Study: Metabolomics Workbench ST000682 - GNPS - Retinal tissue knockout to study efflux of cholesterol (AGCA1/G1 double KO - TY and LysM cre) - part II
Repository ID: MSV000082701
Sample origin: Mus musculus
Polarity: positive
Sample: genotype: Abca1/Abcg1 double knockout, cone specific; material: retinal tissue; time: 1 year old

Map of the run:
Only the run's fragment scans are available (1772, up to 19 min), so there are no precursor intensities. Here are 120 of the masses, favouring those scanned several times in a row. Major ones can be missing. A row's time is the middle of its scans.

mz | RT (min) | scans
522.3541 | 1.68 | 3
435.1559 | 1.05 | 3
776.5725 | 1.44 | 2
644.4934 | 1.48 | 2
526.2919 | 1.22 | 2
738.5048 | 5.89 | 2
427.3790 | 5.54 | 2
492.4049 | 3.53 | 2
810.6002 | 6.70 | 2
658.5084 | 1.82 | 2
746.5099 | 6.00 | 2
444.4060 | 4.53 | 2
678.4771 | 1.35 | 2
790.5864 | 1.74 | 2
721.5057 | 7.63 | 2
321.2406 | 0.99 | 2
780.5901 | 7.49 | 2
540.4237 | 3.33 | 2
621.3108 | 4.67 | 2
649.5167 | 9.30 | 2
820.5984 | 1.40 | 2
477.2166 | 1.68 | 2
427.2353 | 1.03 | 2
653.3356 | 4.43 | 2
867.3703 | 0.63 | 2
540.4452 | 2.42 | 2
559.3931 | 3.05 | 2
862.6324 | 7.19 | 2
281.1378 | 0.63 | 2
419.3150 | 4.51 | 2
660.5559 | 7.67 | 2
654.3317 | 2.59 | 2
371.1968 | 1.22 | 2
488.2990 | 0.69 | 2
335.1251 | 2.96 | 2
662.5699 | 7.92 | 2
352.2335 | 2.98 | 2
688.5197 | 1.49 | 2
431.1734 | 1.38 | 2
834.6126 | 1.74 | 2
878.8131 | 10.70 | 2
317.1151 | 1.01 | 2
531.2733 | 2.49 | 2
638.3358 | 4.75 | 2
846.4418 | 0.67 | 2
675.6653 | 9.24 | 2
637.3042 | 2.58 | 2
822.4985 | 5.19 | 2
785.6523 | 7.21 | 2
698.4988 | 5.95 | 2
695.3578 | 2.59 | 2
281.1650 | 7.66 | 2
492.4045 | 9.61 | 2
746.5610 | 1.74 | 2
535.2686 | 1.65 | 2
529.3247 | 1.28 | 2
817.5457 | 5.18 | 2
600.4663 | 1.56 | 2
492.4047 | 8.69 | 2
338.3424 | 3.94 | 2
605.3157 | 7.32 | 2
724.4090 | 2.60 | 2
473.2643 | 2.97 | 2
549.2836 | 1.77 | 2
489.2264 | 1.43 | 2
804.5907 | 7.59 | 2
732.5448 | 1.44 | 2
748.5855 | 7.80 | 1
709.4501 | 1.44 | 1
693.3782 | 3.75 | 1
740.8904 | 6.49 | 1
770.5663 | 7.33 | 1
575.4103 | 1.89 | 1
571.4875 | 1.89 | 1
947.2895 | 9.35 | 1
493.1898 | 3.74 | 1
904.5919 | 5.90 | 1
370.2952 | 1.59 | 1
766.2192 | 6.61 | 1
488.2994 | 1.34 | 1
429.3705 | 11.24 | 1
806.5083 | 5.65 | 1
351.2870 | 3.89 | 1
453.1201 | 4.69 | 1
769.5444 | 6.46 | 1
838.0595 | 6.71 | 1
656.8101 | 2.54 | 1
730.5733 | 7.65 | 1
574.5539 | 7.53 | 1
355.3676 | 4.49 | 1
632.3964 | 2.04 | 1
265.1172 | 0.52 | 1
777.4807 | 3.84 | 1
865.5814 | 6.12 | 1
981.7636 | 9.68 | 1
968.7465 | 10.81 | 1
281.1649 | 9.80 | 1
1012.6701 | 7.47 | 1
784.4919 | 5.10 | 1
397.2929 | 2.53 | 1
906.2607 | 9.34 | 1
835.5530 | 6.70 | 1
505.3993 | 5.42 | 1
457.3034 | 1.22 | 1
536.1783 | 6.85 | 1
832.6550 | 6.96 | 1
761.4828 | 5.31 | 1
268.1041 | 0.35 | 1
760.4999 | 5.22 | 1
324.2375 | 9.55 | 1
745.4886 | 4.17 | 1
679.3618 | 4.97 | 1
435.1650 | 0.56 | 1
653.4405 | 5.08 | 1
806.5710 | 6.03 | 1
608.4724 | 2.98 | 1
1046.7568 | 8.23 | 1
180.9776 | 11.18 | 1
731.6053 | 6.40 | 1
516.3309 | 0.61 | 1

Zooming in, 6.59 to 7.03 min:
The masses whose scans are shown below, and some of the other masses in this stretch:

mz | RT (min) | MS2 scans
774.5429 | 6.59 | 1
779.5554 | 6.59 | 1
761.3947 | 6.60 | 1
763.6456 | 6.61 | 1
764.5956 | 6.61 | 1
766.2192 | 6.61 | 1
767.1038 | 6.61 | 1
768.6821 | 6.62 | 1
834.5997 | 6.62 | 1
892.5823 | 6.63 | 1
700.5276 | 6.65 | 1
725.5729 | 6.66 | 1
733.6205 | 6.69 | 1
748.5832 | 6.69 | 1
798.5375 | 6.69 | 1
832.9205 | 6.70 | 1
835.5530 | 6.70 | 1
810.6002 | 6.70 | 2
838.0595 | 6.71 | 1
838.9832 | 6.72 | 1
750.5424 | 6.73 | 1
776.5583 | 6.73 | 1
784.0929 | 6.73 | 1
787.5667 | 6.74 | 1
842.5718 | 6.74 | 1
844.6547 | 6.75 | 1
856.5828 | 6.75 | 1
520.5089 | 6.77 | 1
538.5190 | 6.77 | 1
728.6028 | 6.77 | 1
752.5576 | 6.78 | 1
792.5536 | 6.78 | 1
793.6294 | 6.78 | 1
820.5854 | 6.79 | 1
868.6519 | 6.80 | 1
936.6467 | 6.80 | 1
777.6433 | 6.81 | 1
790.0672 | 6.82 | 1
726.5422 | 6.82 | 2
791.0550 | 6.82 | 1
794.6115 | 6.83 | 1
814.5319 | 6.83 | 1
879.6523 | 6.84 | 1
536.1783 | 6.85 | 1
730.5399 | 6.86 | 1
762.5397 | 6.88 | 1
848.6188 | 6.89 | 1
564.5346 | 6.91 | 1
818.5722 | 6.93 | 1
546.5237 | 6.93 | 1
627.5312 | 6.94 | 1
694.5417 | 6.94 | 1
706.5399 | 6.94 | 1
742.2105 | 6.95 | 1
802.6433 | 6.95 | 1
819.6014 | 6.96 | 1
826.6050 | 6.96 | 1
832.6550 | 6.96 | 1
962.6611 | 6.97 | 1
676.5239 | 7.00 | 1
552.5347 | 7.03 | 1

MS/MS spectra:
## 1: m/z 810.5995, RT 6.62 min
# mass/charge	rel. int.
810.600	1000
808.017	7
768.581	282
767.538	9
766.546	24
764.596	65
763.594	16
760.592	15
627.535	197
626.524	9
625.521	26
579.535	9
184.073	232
Fragments are those of a phosphatidylcholine. Mass fits PC 38:4, C46H84NO8P, as [M+H]+.
Fragment ions:
  810.600 precursor
  764.596 C45H83NO6P+
  627.535 C41H71O4+
  184.073 C5H15NO4P+

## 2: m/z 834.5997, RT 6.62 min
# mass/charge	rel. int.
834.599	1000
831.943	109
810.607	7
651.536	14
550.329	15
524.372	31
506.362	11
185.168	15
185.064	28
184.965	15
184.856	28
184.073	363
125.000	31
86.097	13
PC 40:6, C48H84NO8P, [M+H]+; phosphatidylcholine by its class-specific fragments.
Fragment ions:
  834.599 precursor
  550.329 C30H49NO6P+
  184.073 C5H15NO4P+
  125.000 C2H6O4P+

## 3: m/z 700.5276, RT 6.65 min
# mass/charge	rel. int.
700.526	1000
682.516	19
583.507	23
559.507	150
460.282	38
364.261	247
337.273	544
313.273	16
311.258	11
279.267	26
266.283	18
A weak lead: PE O-34:3, C39H74NO7P, [M+H]+. Estimated probability 0.58.
Fragment ions:
  700.526 precursor
  559.507 C37H67O3+
  460.282 C23H43NO6P+
  364.261 C18H39NO4P+
  337.273 C21H37O3+
  279.267 C19H35O+

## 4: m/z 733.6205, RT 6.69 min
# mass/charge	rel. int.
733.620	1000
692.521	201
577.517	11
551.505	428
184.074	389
Lipid: SM 36:0;O2 (C41H85N2O6P, [M+H]+). Only the total of carbons and double bonds is known.
Fragment ions:
  733.620 precursor
  184.074 C5H15NO4P+

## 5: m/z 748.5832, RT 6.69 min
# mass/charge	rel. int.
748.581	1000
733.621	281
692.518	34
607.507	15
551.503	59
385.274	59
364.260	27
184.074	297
[M+H]+ of PC 33:0, C41H82NO8P (rule-based lipid annotation).
Fragment ions:
  748.581 precursor
  607.507 C34H72O6P+
  551.503 C35H67O4+
  385.274 C25H37O3+
  364.260 C18H39NO4P+
  184.074 C5H15NO4P+

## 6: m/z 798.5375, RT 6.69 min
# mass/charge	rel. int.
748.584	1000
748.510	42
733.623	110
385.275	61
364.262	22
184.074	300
Ion formula C45H78NNaO7P+; adduct and structure open. This ion alone may not settle the call. Much of the strong signal is not assigned to this ion.

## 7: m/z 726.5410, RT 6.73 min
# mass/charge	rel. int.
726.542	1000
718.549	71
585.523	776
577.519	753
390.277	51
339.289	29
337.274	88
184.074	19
Ion formula C41H77NO7P+; adduct and structure open. Estimated probability 0.99. Likely class: Glycerophospholipids.
Fragment ions:
  726.542 precursor
  585.523 C39H69O3+
  577.519 C37H69O4+
  390.277 C20H41NO4P+
  337.274 C21H37O3+

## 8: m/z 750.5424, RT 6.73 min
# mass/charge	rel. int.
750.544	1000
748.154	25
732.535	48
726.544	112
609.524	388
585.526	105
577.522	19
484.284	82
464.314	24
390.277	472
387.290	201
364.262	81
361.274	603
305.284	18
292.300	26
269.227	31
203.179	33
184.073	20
Ion formula C43H77NO7P+; adduct and structure open. Estimated probability 0.99. Likely class: Glycerophospholipids.
Fragment ions:
  750.544 precursor
  732.535 C43H75NO6P+
  609.524 C41H69O3+
  585.526 C39H69O3+
  484.284 C25H43NO6P+
  390.277 C20H41NO4P+
  387.290 C25H39O3+
  361.274 C23H37O3+
  292.300 C20H38N+
  269.227 C20H29+
  203.179 C15H23+

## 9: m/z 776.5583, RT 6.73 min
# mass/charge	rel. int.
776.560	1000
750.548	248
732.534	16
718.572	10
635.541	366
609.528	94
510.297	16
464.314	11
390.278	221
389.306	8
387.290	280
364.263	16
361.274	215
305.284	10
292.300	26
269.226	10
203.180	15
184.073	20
Ion formula C45H79NO7P+; adduct and structure open. Estimated probability 0.99. Likely class: Glycerophospholipids.
Fragment ions:
  776.560 precursor
  750.548 C43H77NO7P+
  732.534 C43H75NO6P+
  635.541 C43H71O3+
  510.297 C27H45NO6P+
  387.290 C25H39O3+
  361.274 C23H37O3+
  292.300 C20H38N+
  203.180 C15H23+
  184.073 C5H15NO4P+

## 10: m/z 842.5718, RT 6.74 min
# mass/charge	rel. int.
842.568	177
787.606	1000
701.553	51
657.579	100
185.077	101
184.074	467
Tentative composition C47H82NNaO8P+. This ion alone may not settle the call. Much of the strong signal is not assigned to this ion.

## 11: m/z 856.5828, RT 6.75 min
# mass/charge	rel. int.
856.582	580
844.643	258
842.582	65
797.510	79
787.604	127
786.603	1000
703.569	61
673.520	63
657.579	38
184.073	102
Tentative composition C48H84NNaO8P+. A better scan would help confirm this.

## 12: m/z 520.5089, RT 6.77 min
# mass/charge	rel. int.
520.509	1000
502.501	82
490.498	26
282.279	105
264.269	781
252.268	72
Ion formula C34H66NO2+; adduct and structure open. Estimated probability 1.00. Likely class: Sphingolipids.
Fragment ions:
  520.509 precursor
  502.501 C34H64NO+
  282.279 C18H36NO+
  264.269 C18H34N+
  252.268 C17H34N+

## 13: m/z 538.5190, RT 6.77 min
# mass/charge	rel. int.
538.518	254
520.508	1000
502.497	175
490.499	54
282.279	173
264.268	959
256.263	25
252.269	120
Lipid: Cer 18:1;O2/16:0 (C34H67NO3, [M+H]+).
Fragment ions:
  538.518 precursor
  520.508 C34H66NO2+
  502.497 C34H64NO+
  490.499 C33H64NO+
  282.279 C18H36NO+
  264.268 C18H34N+
  252.269 C17H34N+

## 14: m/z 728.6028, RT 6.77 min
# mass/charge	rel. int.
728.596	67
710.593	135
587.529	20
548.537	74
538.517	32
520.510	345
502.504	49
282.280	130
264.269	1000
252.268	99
hexosylceramide; HexCer 18:1;O2/18:0; C42H81NO8; [M+H]+.
Fragment ions:
  728.596 precursor
  710.593 C42H80NO7+
  520.510 C34H66NO2+
  282.280 C18H36NO+
  264.269 C18H34N+
  252.268 C17H34N+

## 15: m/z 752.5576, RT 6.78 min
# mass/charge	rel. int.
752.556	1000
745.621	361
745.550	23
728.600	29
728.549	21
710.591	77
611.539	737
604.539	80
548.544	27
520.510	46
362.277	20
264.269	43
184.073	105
Ion formula C43H79NO7P+; adduct and structure open. Estimated probability 0.96. Likely class: Glycerophospholipids.
Fragment ions:
  752.556 precursor
  611.539 C41H71O3+
  520.510 C34H66NO2+
  264.269 C18H34N+
  184.073 C5H15NO4P+

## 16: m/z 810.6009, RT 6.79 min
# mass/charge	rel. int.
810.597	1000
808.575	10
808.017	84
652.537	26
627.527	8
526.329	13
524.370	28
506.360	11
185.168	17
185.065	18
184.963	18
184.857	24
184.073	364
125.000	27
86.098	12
phosphatidylcholine; PC 38:4; C46H84NO8P; [M+H]+.
Fragment ions:
  810.597 precursor
  524.370 C26H55NO7P+
  184.073 C5H15NO4P+
  125.000 C2H6O4P+

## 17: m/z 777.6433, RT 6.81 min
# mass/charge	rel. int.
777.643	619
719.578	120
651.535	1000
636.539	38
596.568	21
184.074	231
A weak lead: PC O-35:1, C43H86NO7P, [M+NH4]+. A better scan would help confirm this. Estimated probability 0.69.
Fragment ions:
  777.643 precursor
  651.535 C36H76O7P+
  184.074 C5H15NO4P+

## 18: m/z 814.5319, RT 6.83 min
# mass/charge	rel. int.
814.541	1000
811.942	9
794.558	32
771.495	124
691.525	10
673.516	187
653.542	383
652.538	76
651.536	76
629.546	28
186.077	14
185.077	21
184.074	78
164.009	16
Ion formula C45H78NNaO8P+; adduct and structure open. Estimated probability 0.94. Likely class: Glycerophospholipids.
Fragment ions:
  814.541 precursor
  771.495 C43H73NaO8P+
  673.516 C43H70NaO4+
  629.546 C39H74NaO4+
  164.009 C2H8NNaO4P+

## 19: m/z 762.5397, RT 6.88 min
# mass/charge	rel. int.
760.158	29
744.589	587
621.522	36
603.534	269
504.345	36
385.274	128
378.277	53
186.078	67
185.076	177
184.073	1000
[M+H]+ of PC O-36:7, C44H76NO7P (rule-based lipid annotation).
Fragment ions:
  603.534 C39H71O4+
  385.274 C25H37O3+
  378.277 C19H41NO4P+
  184.073 C5H15NO4P+

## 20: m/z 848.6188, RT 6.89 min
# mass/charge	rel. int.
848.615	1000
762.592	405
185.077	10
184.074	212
Tentative composition C49H87NO8P+. Estimated probability 0.83.
Fragment ions:
  848.615 precursor
  184.074 C5H15NO4P+

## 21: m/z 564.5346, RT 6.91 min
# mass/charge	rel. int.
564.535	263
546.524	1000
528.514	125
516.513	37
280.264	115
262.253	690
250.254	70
A weak lead: Cer 36:2;O2, C36H69NO3, [M+H]+. Estimated probability 0.58.
Fragment ions:
  564.535 precursor
  546.524 C36H68NO2+
  528.514 C36H66NO+
  280.264 C18H34NO+
  262.253 C18H32N+
  250.254 C17H32N+

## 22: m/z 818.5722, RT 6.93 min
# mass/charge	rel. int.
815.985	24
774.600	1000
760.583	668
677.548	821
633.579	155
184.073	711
Ion formula C47H81NO8P+; adduct and structure open.

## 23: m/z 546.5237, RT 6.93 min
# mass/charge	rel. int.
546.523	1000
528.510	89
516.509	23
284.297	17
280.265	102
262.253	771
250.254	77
Elutes with scan 21, and the two masses fit one molecule, C36H69NO3, as [M+H]+ there and [M+H-H2O]+ here. The ion is then C36H68NO2+.
Fragment ions:
  546.523 precursor
  280.265 C18H34NO+
  262.253 C18H32N+
  250.254 C17H32N+

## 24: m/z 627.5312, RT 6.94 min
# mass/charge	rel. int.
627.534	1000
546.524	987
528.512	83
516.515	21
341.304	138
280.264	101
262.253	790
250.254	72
Formula candidates: C36H71N2O6+, score 0.62. If C36H71N2O6+: assigned product ions: 341.304 C21H41O3+, 280.264 C18H34NO+, 262.253 C18H32N+, 250.254 C17H32N+. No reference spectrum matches.

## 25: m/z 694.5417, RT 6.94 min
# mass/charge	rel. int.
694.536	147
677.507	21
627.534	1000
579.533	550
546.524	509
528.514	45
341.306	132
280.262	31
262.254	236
Tentative composition C37H77NO8P+.

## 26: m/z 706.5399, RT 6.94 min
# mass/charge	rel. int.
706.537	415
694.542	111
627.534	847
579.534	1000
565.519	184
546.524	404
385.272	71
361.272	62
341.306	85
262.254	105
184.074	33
Tentative composition C45H72NO5+. A better scan would help confirm this.

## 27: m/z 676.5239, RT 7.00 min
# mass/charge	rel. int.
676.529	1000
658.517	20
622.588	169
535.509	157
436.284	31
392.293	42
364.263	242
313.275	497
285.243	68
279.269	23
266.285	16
A weak lead: PE O-32:1, C37H74NO7P, [M+H]+. Estimated probability 0.61.
Fragment ions:
  676.529 precursor
  535.509 C35H67O3+
  436.284 C21H43NO6P+
  392.293 C20H43NO4P+
  313.275 C19H37O3+
  285.243 C17H33O3+
  279.269 C19H35O+

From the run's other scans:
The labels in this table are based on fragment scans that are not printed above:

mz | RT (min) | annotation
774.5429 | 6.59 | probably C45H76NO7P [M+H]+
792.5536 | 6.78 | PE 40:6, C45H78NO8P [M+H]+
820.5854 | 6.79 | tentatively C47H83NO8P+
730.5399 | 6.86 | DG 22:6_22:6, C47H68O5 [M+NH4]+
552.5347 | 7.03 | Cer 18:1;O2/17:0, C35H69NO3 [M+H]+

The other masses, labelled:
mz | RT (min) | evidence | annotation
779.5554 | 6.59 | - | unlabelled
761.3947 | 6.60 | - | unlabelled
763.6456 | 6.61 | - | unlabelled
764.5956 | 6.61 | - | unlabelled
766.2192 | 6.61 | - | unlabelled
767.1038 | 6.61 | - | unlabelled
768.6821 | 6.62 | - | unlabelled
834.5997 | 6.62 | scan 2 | PC 40:6, C48H84NO8P [M+H]+
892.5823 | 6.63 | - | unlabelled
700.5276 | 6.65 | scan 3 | tentatively PE O-34:3, C39H74NO7P [M+H]+
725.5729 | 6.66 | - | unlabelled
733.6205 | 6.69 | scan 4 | SM 36:0;O2, C41H85N2O6P [M+H]+
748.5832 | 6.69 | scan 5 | PC 33:0, C41H82NO8P [M+H]+
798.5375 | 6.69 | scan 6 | probably C45H78NNaO7P+ (the spectrum may be mixed)
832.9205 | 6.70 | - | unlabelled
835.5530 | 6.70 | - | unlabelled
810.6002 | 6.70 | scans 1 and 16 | PC 38:4, C46H84NO8P [M+H]+
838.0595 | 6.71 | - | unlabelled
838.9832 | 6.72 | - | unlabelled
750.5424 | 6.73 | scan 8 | C43H77NO7P+
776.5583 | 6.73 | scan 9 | C45H79NO7P+
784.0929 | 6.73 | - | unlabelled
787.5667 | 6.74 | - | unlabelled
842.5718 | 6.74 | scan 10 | tentatively C47H82NNaO8P+ (the spectrum may be mixed)
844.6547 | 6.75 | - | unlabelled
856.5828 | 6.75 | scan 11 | tentatively C48H84NNaO8P+
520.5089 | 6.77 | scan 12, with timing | probably [M+H-H2O]+ of the molecule that gives 538.5190 (Cer 18:1;O2/16:0)
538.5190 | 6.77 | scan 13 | Cer 18:1;O2/16:0, C34H67NO3 [M+H]+
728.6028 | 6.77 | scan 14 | HexCer 18:1;O2/18:0, C42H81NO8 [M+H]+
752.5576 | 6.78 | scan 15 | C43H79NO7P+
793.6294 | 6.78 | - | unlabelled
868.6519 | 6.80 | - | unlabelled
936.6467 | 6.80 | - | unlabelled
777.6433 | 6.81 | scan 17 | tentatively PC O-35:1, C43H86NO7P [M+NH4]+
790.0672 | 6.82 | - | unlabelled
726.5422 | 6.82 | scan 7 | C41H77NO7P+
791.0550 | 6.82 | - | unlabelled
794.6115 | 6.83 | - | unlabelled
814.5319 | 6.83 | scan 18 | C45H78NNaO8P+
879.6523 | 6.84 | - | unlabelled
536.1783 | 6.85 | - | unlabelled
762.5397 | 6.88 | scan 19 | PC O-36:7, C44H76NO7P [M+H]+
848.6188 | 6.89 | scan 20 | tentatively C49H87NO8P+
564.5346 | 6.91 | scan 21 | tentatively Cer 36:2;O2, C36H69NO3 [M+H]+
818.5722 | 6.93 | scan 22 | probably C47H81NO8P+
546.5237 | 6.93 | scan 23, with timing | probably [M+H-H2O]+ of the molecule that gives 564.5346 (tentatively Cer 36:2;O2)
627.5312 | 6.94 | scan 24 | unlabelled
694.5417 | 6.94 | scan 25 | tentatively C37H77NO8P+
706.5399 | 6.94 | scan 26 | tentatively C45H72NO5+
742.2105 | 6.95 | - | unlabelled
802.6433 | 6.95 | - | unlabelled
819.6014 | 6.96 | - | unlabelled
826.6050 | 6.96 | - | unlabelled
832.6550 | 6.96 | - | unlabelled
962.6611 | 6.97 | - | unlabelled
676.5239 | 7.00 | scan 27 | tentatively PE O-32:1, C37H74NO7P [M+H]+

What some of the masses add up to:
- At 6.77 min, 2 masses probably come from one molecule, Cer 18:1;O2/16:0 (C34H67NO3): 538.5190 [M+H]+ and 520.5089 [M+H-H2O]+.
- At 6.91 min, 2 masses probably come from one molecule, tentatively Cer 36:2;O2 (C36H69NO3): 564.5346 [M+H]+ and 546.5237 [M+H-H2O]+.